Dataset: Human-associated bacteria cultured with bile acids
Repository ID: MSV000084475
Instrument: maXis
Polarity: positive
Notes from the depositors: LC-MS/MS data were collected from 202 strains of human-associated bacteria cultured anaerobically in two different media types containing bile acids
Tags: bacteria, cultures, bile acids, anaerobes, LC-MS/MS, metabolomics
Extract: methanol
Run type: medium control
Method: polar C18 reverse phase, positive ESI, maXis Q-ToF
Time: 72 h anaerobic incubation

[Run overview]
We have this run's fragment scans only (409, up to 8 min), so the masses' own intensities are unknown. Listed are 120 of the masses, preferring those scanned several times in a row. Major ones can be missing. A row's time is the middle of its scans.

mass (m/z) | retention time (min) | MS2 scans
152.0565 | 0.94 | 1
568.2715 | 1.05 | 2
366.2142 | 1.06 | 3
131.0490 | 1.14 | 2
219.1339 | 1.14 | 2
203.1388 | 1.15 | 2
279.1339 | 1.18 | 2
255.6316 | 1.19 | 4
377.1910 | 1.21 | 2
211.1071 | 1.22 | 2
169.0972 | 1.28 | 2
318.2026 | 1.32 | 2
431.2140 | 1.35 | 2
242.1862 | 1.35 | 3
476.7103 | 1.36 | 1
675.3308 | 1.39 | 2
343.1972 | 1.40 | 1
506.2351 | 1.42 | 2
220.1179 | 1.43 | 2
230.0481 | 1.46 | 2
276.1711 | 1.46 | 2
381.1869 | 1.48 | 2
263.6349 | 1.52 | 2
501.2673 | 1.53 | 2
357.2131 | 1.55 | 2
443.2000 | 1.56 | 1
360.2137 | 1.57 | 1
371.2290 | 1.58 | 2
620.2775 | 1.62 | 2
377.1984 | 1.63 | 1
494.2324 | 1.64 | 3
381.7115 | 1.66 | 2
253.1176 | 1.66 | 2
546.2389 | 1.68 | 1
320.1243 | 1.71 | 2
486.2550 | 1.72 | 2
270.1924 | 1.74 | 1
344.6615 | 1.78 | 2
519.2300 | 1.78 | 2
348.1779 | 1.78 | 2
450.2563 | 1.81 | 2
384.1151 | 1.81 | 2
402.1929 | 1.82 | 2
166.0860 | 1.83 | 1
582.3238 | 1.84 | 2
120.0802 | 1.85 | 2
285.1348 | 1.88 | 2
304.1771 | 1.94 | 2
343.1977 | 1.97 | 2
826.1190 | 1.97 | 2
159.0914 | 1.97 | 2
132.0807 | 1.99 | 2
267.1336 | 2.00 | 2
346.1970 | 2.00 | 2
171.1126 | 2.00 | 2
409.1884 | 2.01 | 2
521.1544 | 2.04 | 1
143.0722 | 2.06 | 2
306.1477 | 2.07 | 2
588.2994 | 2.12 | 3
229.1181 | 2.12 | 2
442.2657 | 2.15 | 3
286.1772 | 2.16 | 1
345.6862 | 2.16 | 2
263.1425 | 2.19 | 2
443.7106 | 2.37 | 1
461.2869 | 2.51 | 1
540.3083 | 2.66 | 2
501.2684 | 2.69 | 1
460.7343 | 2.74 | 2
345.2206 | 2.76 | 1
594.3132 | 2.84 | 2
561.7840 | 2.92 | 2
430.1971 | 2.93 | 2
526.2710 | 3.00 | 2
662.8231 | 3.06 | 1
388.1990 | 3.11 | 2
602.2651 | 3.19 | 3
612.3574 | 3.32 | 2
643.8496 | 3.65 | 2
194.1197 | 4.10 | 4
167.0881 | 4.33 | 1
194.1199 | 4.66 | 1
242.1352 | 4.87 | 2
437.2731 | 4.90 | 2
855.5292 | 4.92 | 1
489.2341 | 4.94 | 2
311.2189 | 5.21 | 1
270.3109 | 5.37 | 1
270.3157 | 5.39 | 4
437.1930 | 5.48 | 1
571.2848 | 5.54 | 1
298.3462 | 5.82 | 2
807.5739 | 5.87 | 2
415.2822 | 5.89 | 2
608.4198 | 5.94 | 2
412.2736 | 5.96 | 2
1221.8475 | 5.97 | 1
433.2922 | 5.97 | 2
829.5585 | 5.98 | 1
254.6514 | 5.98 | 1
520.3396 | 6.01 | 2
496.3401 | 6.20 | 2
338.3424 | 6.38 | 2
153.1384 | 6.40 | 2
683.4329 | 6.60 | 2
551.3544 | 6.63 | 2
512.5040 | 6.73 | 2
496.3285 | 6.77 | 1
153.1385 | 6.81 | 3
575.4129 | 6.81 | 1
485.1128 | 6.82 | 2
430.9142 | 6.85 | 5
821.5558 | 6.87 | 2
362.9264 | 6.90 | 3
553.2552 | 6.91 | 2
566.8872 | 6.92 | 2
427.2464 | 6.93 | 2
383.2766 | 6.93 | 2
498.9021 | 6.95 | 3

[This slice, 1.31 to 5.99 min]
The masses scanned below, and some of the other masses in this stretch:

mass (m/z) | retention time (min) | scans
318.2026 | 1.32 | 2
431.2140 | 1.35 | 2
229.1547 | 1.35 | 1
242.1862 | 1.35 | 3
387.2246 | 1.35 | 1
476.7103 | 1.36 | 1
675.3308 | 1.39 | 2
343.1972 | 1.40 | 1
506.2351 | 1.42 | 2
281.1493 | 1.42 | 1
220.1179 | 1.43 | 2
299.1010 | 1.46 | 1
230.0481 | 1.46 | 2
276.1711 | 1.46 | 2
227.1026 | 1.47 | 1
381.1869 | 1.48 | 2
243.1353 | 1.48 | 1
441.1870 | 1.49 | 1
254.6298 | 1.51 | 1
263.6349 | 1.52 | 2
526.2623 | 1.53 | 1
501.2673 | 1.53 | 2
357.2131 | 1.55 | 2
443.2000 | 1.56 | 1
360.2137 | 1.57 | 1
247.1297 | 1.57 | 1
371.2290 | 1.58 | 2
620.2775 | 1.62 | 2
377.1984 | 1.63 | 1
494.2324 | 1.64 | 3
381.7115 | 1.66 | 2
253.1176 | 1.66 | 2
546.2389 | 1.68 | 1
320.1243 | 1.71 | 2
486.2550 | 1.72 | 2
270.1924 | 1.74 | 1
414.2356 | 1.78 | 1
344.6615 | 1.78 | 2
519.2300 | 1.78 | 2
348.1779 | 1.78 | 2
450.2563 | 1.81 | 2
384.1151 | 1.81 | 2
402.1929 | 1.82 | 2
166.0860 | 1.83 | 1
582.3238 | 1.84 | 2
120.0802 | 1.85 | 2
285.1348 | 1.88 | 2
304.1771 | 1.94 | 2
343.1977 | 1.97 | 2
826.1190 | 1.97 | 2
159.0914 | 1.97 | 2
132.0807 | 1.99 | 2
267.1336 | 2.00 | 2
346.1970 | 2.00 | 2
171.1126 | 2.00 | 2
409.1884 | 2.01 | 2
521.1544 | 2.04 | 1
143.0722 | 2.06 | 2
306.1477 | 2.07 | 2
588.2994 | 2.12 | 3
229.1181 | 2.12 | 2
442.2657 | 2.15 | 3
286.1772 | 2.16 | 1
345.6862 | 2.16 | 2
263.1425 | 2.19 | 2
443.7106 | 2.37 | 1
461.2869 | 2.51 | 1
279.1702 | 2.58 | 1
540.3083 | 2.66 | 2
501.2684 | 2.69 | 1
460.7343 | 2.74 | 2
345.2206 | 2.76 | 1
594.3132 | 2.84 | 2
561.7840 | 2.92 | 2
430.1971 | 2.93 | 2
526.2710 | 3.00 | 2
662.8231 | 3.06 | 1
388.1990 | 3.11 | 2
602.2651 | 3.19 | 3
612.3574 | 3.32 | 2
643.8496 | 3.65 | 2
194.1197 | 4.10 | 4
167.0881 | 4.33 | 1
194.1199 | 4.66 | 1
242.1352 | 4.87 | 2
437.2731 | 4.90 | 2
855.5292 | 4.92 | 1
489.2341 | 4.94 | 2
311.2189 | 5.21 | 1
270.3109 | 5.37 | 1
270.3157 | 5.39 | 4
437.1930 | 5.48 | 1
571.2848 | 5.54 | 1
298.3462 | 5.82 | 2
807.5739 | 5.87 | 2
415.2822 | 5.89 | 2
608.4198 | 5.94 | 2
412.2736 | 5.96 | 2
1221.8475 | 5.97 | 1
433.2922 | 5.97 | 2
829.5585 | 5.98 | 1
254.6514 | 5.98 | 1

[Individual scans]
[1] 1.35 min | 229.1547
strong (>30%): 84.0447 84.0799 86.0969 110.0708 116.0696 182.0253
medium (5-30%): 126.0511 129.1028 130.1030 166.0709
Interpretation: Best ion formula, uncertain: C11H21N2O3+. Some main peaks are unassigned, so the spectrum may be mixed.

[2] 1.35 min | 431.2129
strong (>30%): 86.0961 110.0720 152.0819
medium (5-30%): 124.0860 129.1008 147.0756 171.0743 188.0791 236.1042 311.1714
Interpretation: Fragments with one fitting formula: 147.0756 C5H11N2O3+, 124.0860 C6H10N3+, 86.0961 C5H12N+. Possible markers: 86.0961 (leucine or isoleucine immonium). Formula: undetermined. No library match.

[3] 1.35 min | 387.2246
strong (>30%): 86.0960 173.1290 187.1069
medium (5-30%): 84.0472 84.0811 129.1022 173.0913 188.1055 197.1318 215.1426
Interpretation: Best ion formula, uncertain: C17H31N4O6+.
Assigned peaks: 84.0811: C5H10N+ | 86.0960: C5H12N+ | 129.1022: C6H13N2O+ | 173.0913: C7H13N2O3+ | 173.1290: C8H17N2O2+ | 187.1069: C8H15N2O3+ | 188.1055: C10H12N4+• | 197.1318: C15H17+ | 215.1426: C15H19O+

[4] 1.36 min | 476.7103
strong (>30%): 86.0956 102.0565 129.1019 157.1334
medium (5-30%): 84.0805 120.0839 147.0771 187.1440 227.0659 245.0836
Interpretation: Fragments with one fitting formula: 86.0956 C5H12N+, 84.0805 C5H10N+. Possible markers: 86.0956 (leucine or isoleucine immonium), 84.0805 (lysine or pipecolate immonium). Formula: undetermined. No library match.

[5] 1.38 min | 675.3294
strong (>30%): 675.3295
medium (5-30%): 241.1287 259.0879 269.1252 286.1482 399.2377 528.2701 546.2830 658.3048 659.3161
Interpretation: Likely formula C27H46N8O12 ([M+H]+, ion C27H47N8O12+). A better scan would help confirm this.
Assigned peaks: 658.3048: C27H44N7O12+ | 675.3295: precursor
Chance of each structure for C27H46N8O12 [M+H]+: 0.12 CC(C)CC(NC(=O)C(CCC(=O)O)NC(=O)C(N)CCCN=C(N)N)C(=O)NC(CCC(=O)O)C(=O)NC(CCC(=O)O)C(=O)O | 0.03 CCC(C)C(NC(=O)C(CCC(=O)O)NC(=O)C(N)CCCNC(=N)N)C(=O)NC(CCC(=O)O)C(=O)NC(CCC(=O)O)C(=O)O (in silico) | 0.85 other

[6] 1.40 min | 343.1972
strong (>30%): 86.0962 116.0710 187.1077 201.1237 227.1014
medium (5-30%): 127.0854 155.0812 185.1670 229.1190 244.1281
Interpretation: Likely formula C15H26N4O5 ([M+H]+, ion C15H27N4O5+).
Assigned peaks: 86.0962: C5H12N+ | 116.0710: C5H10NO2+ | 155.0812: C7H11N2O2+ | 187.1077: C8H15N2O3+ | 201.1237: C9H17N2O3+ | 227.1014: C10H15N2O4+ | 229.1190: C10H17N2O4+ | 244.1281: C10H18N3O4+

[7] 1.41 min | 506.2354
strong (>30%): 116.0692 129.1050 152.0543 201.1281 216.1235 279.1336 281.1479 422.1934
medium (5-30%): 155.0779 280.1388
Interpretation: Likely formula C21H35N3O11 ([M+H]+, ion C21H36N3O11+). A better scan would help confirm this.
Assigned peaks: 201.1281: C14H17O+ | 216.1235: C10H18NO4+ | 279.1336: C14H19N2O4+ | 281.1479: C14H21N2O4+ | 422.1934: C20H28N3O7+
Chance of each structure for C21H35N3O11 [M+H]+: 0.10 CC(C)C(NCC(=O)C(O)C(O)C(O)CO)C(=O)NC(CCC(=O)O)C(=O)N1CCCC1C(=O)O (in silico) | 0.90 other

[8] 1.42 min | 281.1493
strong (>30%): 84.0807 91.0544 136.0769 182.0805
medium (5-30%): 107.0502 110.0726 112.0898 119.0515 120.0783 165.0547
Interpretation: Best ion formula, uncertain: C14H21N2O4+.
Assigned peaks: 84.0807: C5H10N+ | 91.0544: C7H7+ | 165.0547: C9H9O3+ | 182.0805: C9H12NO3+
Chance of each structure for C14H20N2O4 [M+H]+: 0.04 2-(5-aminopentanoylamino)-3-(4-hydroxyphenyl)propanoic acid, NCCCCC(=O)NC(Cc1ccc(O)cc1)C(=O)O | 0.04 Val-Tyr, CC(C)C(N)C(=O)NC(Cc1ccc(O)cc1)C(=O)O | 0.04 CCCC(N)C(=O)NC(Cc1ccc(O)cc1)C(=O)O | 0.03 CC(C)(N)CC(=O)NC(Cc1ccc(O)cc1)C(=O)O | 0.85 other

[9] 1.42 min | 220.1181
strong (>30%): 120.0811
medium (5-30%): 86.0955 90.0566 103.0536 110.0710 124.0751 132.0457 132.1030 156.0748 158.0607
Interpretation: Likely formula C9H17NO5 ([M+H]+, ion C9H18NO5+). A better scan would help confirm this.
Assigned peaks: 86.0955: C5H12N+ | 103.0536: C8H7+ | 120.0811: C8H10N+ | 124.0751: C7H10NO+

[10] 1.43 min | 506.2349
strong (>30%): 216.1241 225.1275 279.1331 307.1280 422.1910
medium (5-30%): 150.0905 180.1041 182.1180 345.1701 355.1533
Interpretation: Likely formula C21H35N3O11 ([M+H]+, ion C21H36N3O11+).
Assigned peaks: 150.0905: C9H12NO+ | 182.1180: C10H16NO2+ | 216.1241: C10H18NO4+ | 225.1275: C16H17O+ | 279.1331: C14H19N2O4+ | 345.1701: C20H25O5+ | 355.1533: C19H21N3O4+• | 422.1910: C20H28N3O7+
Chance of each structure for C21H35N3O11 [M+H]+: 0.13 CC(C)C(NCC(=O)C(O)C(O)C(O)CO)C(=O)NC(CCC(=O)O)C(=O)N1CCCC1C(=O)O (in silico) | 0.87 other

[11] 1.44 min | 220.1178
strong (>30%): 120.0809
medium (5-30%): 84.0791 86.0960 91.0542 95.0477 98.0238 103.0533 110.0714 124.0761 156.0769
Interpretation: Best ion formula, uncertain: C9H18NO5+.
Assigned peaks: 86.0960: C5H12N+ | 91.0542: C7H7+ | 98.0238: C4H4NO2+ | 103.0533: C8H7+ | 120.0809: C8H10N+ | 124.0761: C7H10NO+
Chance of each structure for C9H17NO5 [M+H]+: 0.07 pantothenic acid, CC(C)(CO)C(O)C(=O)NCCC(=O)O | 0.03 Hyacinthacine c4, CC1C(O)C(O)C2C(O)C(O)C(CO)N12 | 0.90 other

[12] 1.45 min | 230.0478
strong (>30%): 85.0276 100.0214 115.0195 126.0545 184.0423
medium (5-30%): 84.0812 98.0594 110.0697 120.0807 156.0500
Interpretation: Likely formula C9H11NO4S ([M+H]+, ion C9H12NO4S+). Class: Carboxylic acids and derivatives.
Assigned peaks: 84.0812: C5H10N+ | 85.0276: C4H5O2+ | 98.0594: C5H8NO+ | 100.0214: C4H6NS+ | 120.0807: C8H10N+ | 126.0545: C6H8NO2+ | 184.0423: C8H10NO2S+

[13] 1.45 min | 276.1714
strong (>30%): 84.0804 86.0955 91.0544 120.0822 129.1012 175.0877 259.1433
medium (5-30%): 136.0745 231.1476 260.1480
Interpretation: Best ion formula, uncertain: C15H22N3O2+. A better scan would help confirm this.

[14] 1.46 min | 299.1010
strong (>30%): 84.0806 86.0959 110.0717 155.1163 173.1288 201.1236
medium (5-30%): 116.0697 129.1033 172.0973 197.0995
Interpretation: Losses from the precursor: H3PO4 to 201.1236. Fragments with one fitting formula: 172.0973 C8H14NO3+, 116.0697 C5H10NO2+, 86.0959 C5H12N+, 84.0806 C5H10N+. Possible markers: 86.0959 (leucine or isoleucine immonium), 84.0806 (lysine or pipecolate immonium). Formula: undetermined. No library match.

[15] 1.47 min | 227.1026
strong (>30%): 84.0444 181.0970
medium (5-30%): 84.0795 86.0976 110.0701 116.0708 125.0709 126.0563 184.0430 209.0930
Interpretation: Likely formula C10H14N2O4 ([M+H]+, ion C10H15N2O4+). A better scan would help confirm this.
Assigned peaks: 84.0444: C4H6NO+ | 116.0708: C5H10NO2+ | 125.0709: C6H9N2O+ | 181.0970: C9H13N2O2+ | 209.0930: C10H13N2O3+

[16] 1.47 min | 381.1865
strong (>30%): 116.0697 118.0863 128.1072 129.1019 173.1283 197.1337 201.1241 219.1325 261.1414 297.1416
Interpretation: Losses from the precursor: C6H10O5 to 219.1325, C6H12O6 to 201.1241. Fragments with one fitting formula: 128.1072 C7H14NO+, 118.0863 C5H12NO2+, 116.0697 C5H10NO2+. Formula: undetermined. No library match.

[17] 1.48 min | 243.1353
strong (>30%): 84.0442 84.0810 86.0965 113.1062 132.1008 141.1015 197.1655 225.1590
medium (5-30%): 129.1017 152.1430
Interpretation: Best ion formula, uncertain: C11H19N2O4+. A better scan would help confirm this.

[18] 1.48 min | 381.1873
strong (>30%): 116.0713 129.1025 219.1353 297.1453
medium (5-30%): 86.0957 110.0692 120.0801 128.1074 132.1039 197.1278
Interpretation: Best ion formula, uncertain: C15H29N2O9+. The call may need more than this one scan.
Assigned peaks: 86.0957: C5H12N+ | 116.0713: C5H10NO2+ | 120.0801: C8H10N+ | 128.1074: C7H14NO+ | 129.1025: C6H13N2O+ | 197.1278: C10H17N2O2+ | 297.1453: C14H21N2O5+

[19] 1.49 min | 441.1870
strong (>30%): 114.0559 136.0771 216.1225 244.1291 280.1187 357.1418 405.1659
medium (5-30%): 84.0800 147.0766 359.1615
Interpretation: Best ion formula, uncertain: C20H29N2O9+.
Assigned peaks: 84.0800: C5H10N+ | 114.0559: C5H8NO2+ | 147.0766: C5H11N2O3+ | 216.1225: C10H18NO4+ | 280.1187: C14H18NO5+ | 357.1418: C16H23NO8+• | 359.1615: C19H23N2O5+ | 405.1659: C20H25N2O7+
Chance of each structure for C20H28N2O9 [M+H]+: 0.08 O=C(CNC(Cc1ccc(O)cc1)C(=O)N1CCCC1C(=O)O)C(O)C(O)C(O)CO (in silico) | 0.05 O=C(O)C1CCCN1C(=O)C(Cc1ccc(O)cc1)NCC1(O)OC(CO)C(O)C1O (in silico) | 0.87 other

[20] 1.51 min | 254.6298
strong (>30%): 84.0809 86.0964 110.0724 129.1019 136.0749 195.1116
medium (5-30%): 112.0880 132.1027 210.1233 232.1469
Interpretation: Formula: undetermined. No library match.

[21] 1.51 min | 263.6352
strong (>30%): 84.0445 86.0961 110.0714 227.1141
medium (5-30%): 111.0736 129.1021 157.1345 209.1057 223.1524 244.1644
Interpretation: Formula: undetermined. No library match.

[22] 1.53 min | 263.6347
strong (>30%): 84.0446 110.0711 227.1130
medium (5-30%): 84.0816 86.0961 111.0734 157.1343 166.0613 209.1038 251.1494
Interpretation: Formula: undetermined. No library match.

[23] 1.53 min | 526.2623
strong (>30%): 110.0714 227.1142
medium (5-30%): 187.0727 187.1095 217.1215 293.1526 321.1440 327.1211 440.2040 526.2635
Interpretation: Best ion formula, uncertain: C22H36N7O8+.
Assigned peaks: 110.0714: C5H8N3+ | 187.0727: C8H7N6+ | 187.1095: C11H13N3+• | 217.1215: C14H17O2+ | 227.1142: C9H15N4O3+ | 321.1440: C16H21N2O5+ | 526.2635: precursor

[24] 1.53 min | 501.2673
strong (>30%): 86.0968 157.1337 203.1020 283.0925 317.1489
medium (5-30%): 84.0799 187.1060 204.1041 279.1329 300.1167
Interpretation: Likely formula C21H36N6O8 ([M+H]+, ion C21H37N6O8+). Class: Polypeptides.
Assigned peaks: 84.0799: C5H10N+ | 86.0968: C5H12N+ | 157.1337: C8H17N2O+ | 203.1020: C8H15N2O4+ | 279.1329: C14H19N2O4+ | 283.0925: C12H15N2O6+ | 300.1167: C7H18N5O8+

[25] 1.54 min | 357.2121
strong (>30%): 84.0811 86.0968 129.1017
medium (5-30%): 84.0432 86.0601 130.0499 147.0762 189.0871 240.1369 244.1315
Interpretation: Tentatively Ile-Pro-Gln, CCC(C)C(N)C(=O)N1CCCC1C(=O)NC(CCC(N)=O)C(=O)O or a related isomer (C16H28N4O5, [M+H]+). A better scan would help confirm this.
Assigned peaks: 84.0811: C5H10N+ | 86.0601: C4H8NO+ | 86.0968: C5H12N+ | 129.1017: C6H13N2O+ | 130.0499: C5H8NO3+ | 147.0762: C5H11N2O3+ | 189.0871: C7H13N2O4+
Chance of each structure for C16H28N4O5 [M+H]+: 0.31 Ile-Pro-Gln, CCC(C)C(N)C(=O)N1CCCC1C(=O)NC(CCC(N)=O)C(=O)O | 0.16 Leu-Pro-Gln, CC(C)CC(N)C(=O)N1CCCC1C(=O)NC(CCC(N)=O)C(=O)O | 0.53 other

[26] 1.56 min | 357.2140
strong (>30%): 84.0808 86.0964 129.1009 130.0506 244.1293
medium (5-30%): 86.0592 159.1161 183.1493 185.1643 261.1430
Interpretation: The ion is C16H29N4O5+. A better scan would help confirm this.
Assigned peaks: 84.0808: C5H10N+ | 86.0592: C4H8NO+ | 86.0964: C5H12N+ | 130.0506: C5H8NO3+ | 159.1161: C12H15+ | 183.1493: C10H19N2O+ | 185.1643: C10H21N2O+ | 244.1293: C10H18N3O4+ | 261.1430: C11H21N2O5+

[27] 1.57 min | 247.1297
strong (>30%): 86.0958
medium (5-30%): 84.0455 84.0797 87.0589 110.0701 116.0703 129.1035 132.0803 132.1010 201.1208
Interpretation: Best ion formula, uncertain: C10H19N2O5+. Class: Carboxylic acids and derivatives. May be an in-source fragment.
Assigned peaks: 86.0958: C5H12N+ | 116.0703: C5H10NO2+ | 132.0803: C9H10N+ | 132.1010: C6H14NO2+

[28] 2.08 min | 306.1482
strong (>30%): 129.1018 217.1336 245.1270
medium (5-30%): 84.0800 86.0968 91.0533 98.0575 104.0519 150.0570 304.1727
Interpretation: Best ion formula, uncertain: C12H24N3O4S+. A better scan would help confirm this.

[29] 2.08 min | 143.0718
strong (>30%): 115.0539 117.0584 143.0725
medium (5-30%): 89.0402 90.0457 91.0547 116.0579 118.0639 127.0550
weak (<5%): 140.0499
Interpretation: Fragments with one fitting formula: 127.0550 C10H7+, 115.0539 C9H7+, 91.0547 C7H7+. Possible markers: 91.0547 (benzyl or tropylium). Formula: undetermined. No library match.

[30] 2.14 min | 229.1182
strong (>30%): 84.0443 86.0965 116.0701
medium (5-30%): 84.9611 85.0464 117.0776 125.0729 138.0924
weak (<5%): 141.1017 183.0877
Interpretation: Likely formula C10H16N2O4 ([M+H]+, ion C10H17N2O4+).
Assigned peaks: 84.0443: C4H6NO+ | 86.0965: C5H12N+ | 116.0701: C5H10NO2+ | 141.1017: C7H13N2O+

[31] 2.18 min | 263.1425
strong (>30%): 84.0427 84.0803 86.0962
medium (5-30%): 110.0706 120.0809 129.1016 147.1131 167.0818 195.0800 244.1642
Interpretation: Likely formula C11H22N2O3S ([M+H]+, ion C11H23N2O3S+). Class: Carboxylic acids and derivatives.
Assigned peaks: 84.0803: C5H10N+ | 86.0962: C5H12N+ | 120.0809: C8H10N+ | 129.1016: C6H13N2O+ | 147.1131: C6H15N2O2+ | 167.0818: C8H11N2O2+ | 195.0800: C6H15N2O3S+
Chance of each structure for C11H22N2O3S [M+H]+: 0.17 Leu-met, CSCCC(NC(=O)C(N)CC(C)C)C(=O)O | 0.06 H-Ile-Met-OH, CCC(C)C(N)C(=O)NC(CCSC)C(=O)O | 0.77 other

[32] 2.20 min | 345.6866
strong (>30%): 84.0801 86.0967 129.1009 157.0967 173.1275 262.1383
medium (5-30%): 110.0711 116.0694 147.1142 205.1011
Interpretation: Fragments with one fitting formula: 110.0711 C5H8N3+, 86.0967 C5H12N+, 84.0801 C5H10N+. Possible markers: 110.0711 (histidine immonium), 86.0967 (leucine or isoleucine immonium), 84.0801 (lysine or pipecolate immonium). Formula: undetermined. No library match.

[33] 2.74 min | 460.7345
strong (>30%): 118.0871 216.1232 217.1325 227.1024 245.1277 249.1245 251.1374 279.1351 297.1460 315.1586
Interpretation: Fragments with one fitting formula: 118.0871 C5H12NO2+. Formula: undetermined. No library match.

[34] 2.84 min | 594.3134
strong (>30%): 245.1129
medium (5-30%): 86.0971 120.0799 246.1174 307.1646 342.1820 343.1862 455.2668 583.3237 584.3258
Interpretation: Fragments with one fitting formula: 120.0799 C8H10N+, 86.0971 C5H12N+. Formula: undetermined. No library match.

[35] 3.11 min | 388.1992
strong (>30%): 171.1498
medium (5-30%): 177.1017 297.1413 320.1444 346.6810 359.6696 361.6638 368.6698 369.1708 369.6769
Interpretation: Fragments with one fitting formula: 171.1498 C9H19N2O+. Formula: undetermined. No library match.

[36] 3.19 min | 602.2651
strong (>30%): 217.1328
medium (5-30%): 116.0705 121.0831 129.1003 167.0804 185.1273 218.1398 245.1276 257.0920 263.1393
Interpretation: Likely formula C29H39N5O7S ([M+H]+, ion C29H40N5O7S+). A better scan would help confirm this.
Assigned peaks: 116.0705: C5H10NO2+ | 167.0804: C6H9N5O+• | 217.1328: C13H17N2O+ | 245.1276: C14H17N2O2+ | 263.1393: C14H19N2O3+
Chance of each structure for C29H39N5O7S [M+H]+: 0.18 CSCCC(NC(=O)C1CCC(=O)N1)C(=O)N1CCCC1C(=O)NC(Cc1ccccc1)C(=O)N1CCCC1C(=O)O (in silico) | 0.82 other

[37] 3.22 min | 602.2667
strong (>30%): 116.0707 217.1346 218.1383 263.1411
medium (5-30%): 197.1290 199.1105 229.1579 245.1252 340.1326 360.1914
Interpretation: Likely formula C29H39N5O7S ([M+H]+, ion C29H40N5O7S+). A better scan would help confirm this.
Assigned peaks: 116.0707: C5H10NO2+ | 197.1290: C10H17N2O2+ | 199.1105: C12H13N3+• | 217.1346: C13H17N2O+ | 229.1579: C16H21O+ | 245.1252: C9H17N4O4+ | 340.1326: C15H22N3O4S+
Chance of each structure for C29H39N5O7S [M+H]+: 0.18 CSCCC(NC(=O)C1CCC(=O)N1)C(=O)N1CCCC1C(=O)NC(Cc1ccccc1)C(=O)N1CCCC1C(=O)O (in silico) | 0.82 other

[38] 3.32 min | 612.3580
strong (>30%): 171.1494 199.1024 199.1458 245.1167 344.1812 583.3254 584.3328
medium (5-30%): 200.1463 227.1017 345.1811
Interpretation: Formula: undetermined. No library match.

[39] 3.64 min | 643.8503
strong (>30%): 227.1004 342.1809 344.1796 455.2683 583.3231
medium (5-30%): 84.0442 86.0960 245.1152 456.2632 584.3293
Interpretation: Fragments with one fitting formula: 86.0960 C5H12N+, 84.0442 C4H6NO+. Possible markers: 86.0960 (leucine or isoleucine immonium), 84.0442 (glutamate or glutamine fragment). Formula: undetermined. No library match.

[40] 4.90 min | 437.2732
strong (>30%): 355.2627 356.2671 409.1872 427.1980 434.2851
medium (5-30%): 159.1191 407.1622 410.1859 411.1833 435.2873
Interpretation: Best ion formula, uncertain: C25H41O4S+. A better scan would help confirm this. Some main peaks are unassigned, so the spectrum may be mixed.

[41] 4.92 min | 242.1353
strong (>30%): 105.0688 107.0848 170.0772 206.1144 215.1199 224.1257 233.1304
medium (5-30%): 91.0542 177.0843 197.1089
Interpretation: Losses from the precursor: H2O to 224.1257, 2 H2O to 206.1144. Formula: undetermined. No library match.

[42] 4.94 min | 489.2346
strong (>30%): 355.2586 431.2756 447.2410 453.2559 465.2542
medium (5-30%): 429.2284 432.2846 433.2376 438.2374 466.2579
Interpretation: Losses from the precursor: HCl to 453.2559. Formula: undetermined. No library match.

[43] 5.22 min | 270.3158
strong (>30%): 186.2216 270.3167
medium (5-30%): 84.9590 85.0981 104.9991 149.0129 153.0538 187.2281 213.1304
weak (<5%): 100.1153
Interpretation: The ion is C18H40N+. A better scan would help confirm this.
Assigned peaks: 186.2216: C12H28N+ | 270.3167: precursor

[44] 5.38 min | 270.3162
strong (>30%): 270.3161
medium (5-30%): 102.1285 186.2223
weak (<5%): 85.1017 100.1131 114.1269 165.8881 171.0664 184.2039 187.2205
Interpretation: The ion is C18H40N+. A better scan would help confirm this.
Assigned peaks: 85.1017: C6H13+ | 100.1131: C6H14N+ | 102.1285: C6H16N+ | 114.1269: C7H16N+ | 186.2223: C12H28N+ | 270.3161: precursor

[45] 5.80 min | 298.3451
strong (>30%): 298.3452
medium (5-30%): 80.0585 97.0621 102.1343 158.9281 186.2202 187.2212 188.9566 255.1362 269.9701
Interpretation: The ion is C20H44N+. A better scan would help confirm this.

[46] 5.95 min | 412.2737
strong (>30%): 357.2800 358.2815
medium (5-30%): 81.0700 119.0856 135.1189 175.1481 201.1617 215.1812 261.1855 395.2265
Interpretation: Fragments with one fitting formula: 119.0856 C9H11+, 81.0700 C6H9+. Formula: undetermined. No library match.

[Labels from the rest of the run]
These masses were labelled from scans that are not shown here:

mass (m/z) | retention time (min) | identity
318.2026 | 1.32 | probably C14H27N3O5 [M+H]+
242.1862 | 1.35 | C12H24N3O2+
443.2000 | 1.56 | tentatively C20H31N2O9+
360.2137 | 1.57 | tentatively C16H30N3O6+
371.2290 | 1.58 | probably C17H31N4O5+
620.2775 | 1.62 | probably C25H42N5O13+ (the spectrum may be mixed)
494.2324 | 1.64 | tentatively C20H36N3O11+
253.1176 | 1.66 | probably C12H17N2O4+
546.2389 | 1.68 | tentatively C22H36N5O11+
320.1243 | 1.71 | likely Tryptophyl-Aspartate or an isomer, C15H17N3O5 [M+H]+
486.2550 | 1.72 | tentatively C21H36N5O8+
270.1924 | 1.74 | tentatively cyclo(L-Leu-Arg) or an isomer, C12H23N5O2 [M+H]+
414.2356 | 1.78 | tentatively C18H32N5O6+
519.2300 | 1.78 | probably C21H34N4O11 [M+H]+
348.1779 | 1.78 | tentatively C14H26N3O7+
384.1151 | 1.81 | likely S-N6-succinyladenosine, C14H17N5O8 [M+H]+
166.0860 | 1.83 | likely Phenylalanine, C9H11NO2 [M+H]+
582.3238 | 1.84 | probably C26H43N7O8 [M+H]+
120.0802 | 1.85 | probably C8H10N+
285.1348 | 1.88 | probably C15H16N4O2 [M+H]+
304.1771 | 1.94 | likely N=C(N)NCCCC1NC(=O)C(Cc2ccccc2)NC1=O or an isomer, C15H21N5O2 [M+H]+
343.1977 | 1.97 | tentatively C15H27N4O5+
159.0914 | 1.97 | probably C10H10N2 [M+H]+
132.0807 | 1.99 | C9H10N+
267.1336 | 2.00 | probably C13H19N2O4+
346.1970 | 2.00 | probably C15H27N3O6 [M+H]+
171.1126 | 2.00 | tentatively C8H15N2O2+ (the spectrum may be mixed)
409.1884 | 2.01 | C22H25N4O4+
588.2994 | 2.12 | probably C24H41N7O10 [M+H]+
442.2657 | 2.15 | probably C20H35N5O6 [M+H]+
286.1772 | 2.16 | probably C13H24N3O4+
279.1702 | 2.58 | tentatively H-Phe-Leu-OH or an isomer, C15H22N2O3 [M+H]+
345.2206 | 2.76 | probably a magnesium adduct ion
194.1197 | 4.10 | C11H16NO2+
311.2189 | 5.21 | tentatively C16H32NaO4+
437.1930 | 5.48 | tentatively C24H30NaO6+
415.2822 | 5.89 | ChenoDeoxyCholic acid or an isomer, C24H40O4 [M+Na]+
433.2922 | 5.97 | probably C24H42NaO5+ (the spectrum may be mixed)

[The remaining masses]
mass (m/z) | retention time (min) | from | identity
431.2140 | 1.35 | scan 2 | unknown
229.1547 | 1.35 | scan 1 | tentatively C11H21N2O3+ (the spectrum may be mixed)
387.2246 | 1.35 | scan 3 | tentatively C17H31N4O6+
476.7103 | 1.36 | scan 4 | unknown
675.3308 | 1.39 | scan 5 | probably C27H46N8O12 [M+H]+
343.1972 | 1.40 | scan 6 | probably C15H26N4O5 [M+H]+
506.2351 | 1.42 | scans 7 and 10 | probably C21H35N3O11 [M+H]+
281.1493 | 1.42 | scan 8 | tentatively C14H21N2O4+
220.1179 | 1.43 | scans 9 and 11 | probably C9H17NO5 [M+H]+
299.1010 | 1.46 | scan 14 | unknown
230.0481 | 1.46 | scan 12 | probably C9H11NO4S [M+H]+
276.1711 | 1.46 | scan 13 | tentatively C15H22N3O2+
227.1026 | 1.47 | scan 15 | probably C10H14N2O4 [M+H]+
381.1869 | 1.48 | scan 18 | tentatively C15H29N2O9+
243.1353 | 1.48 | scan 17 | tentatively C11H19N2O4+
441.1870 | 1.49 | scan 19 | tentatively C20H29N2O9+
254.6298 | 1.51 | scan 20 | unknown
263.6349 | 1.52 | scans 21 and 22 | unknown
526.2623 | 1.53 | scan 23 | tentatively C22H36N7O8+
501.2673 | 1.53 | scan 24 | probably C21H36N6O8 [M+H]+
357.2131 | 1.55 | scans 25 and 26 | tentatively Ile-Pro-Gln or an isomer, C16H28N4O5 [M+H]+
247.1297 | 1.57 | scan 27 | tentatively C10H19N2O5+
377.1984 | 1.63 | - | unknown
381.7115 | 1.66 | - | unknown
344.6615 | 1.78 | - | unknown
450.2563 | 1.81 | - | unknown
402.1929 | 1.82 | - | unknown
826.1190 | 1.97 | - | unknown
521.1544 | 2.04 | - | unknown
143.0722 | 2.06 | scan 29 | unknown
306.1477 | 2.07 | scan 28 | tentatively C12H24N3O4S+
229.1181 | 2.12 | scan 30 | probably C10H16N2O4 [M+H]+
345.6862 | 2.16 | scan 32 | unknown
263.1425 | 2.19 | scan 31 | probably C11H22N2O3S [M+H]+
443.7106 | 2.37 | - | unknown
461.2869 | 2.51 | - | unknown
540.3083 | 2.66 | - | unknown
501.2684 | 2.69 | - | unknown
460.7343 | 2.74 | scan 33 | unknown
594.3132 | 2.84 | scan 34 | unknown
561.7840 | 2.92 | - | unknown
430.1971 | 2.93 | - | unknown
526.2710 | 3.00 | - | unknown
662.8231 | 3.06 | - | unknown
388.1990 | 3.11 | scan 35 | unknown
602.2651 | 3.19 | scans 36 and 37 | probably C29H39N5O7S [M+H]+
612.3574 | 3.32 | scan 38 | unknown
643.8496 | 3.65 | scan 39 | unknown
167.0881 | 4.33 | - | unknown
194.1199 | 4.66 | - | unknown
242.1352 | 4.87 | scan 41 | unknown
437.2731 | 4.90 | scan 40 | tentatively C25H41O4S+ (the spectrum may be mixed)
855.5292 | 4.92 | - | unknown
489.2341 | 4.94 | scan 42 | unknown
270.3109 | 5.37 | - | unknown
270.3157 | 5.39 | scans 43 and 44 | probably C18H40N+
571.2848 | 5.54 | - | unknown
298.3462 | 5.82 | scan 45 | probably C20H44N+
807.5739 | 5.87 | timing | probably [2M+Na]+ of the molecule that gives 415.2822 (ChenoDeoxyCholic acid or an isomer)
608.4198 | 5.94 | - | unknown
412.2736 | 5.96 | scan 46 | unknown
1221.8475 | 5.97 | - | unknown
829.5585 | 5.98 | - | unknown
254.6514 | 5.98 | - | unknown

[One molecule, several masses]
- At 5.89 min, 2 masses probably come from one molecule, ChenoDeoxyCholic acid or an isomer (C24H40O4): 415.2822 [M+Na]+ and 807.5739 [2M+Na]+.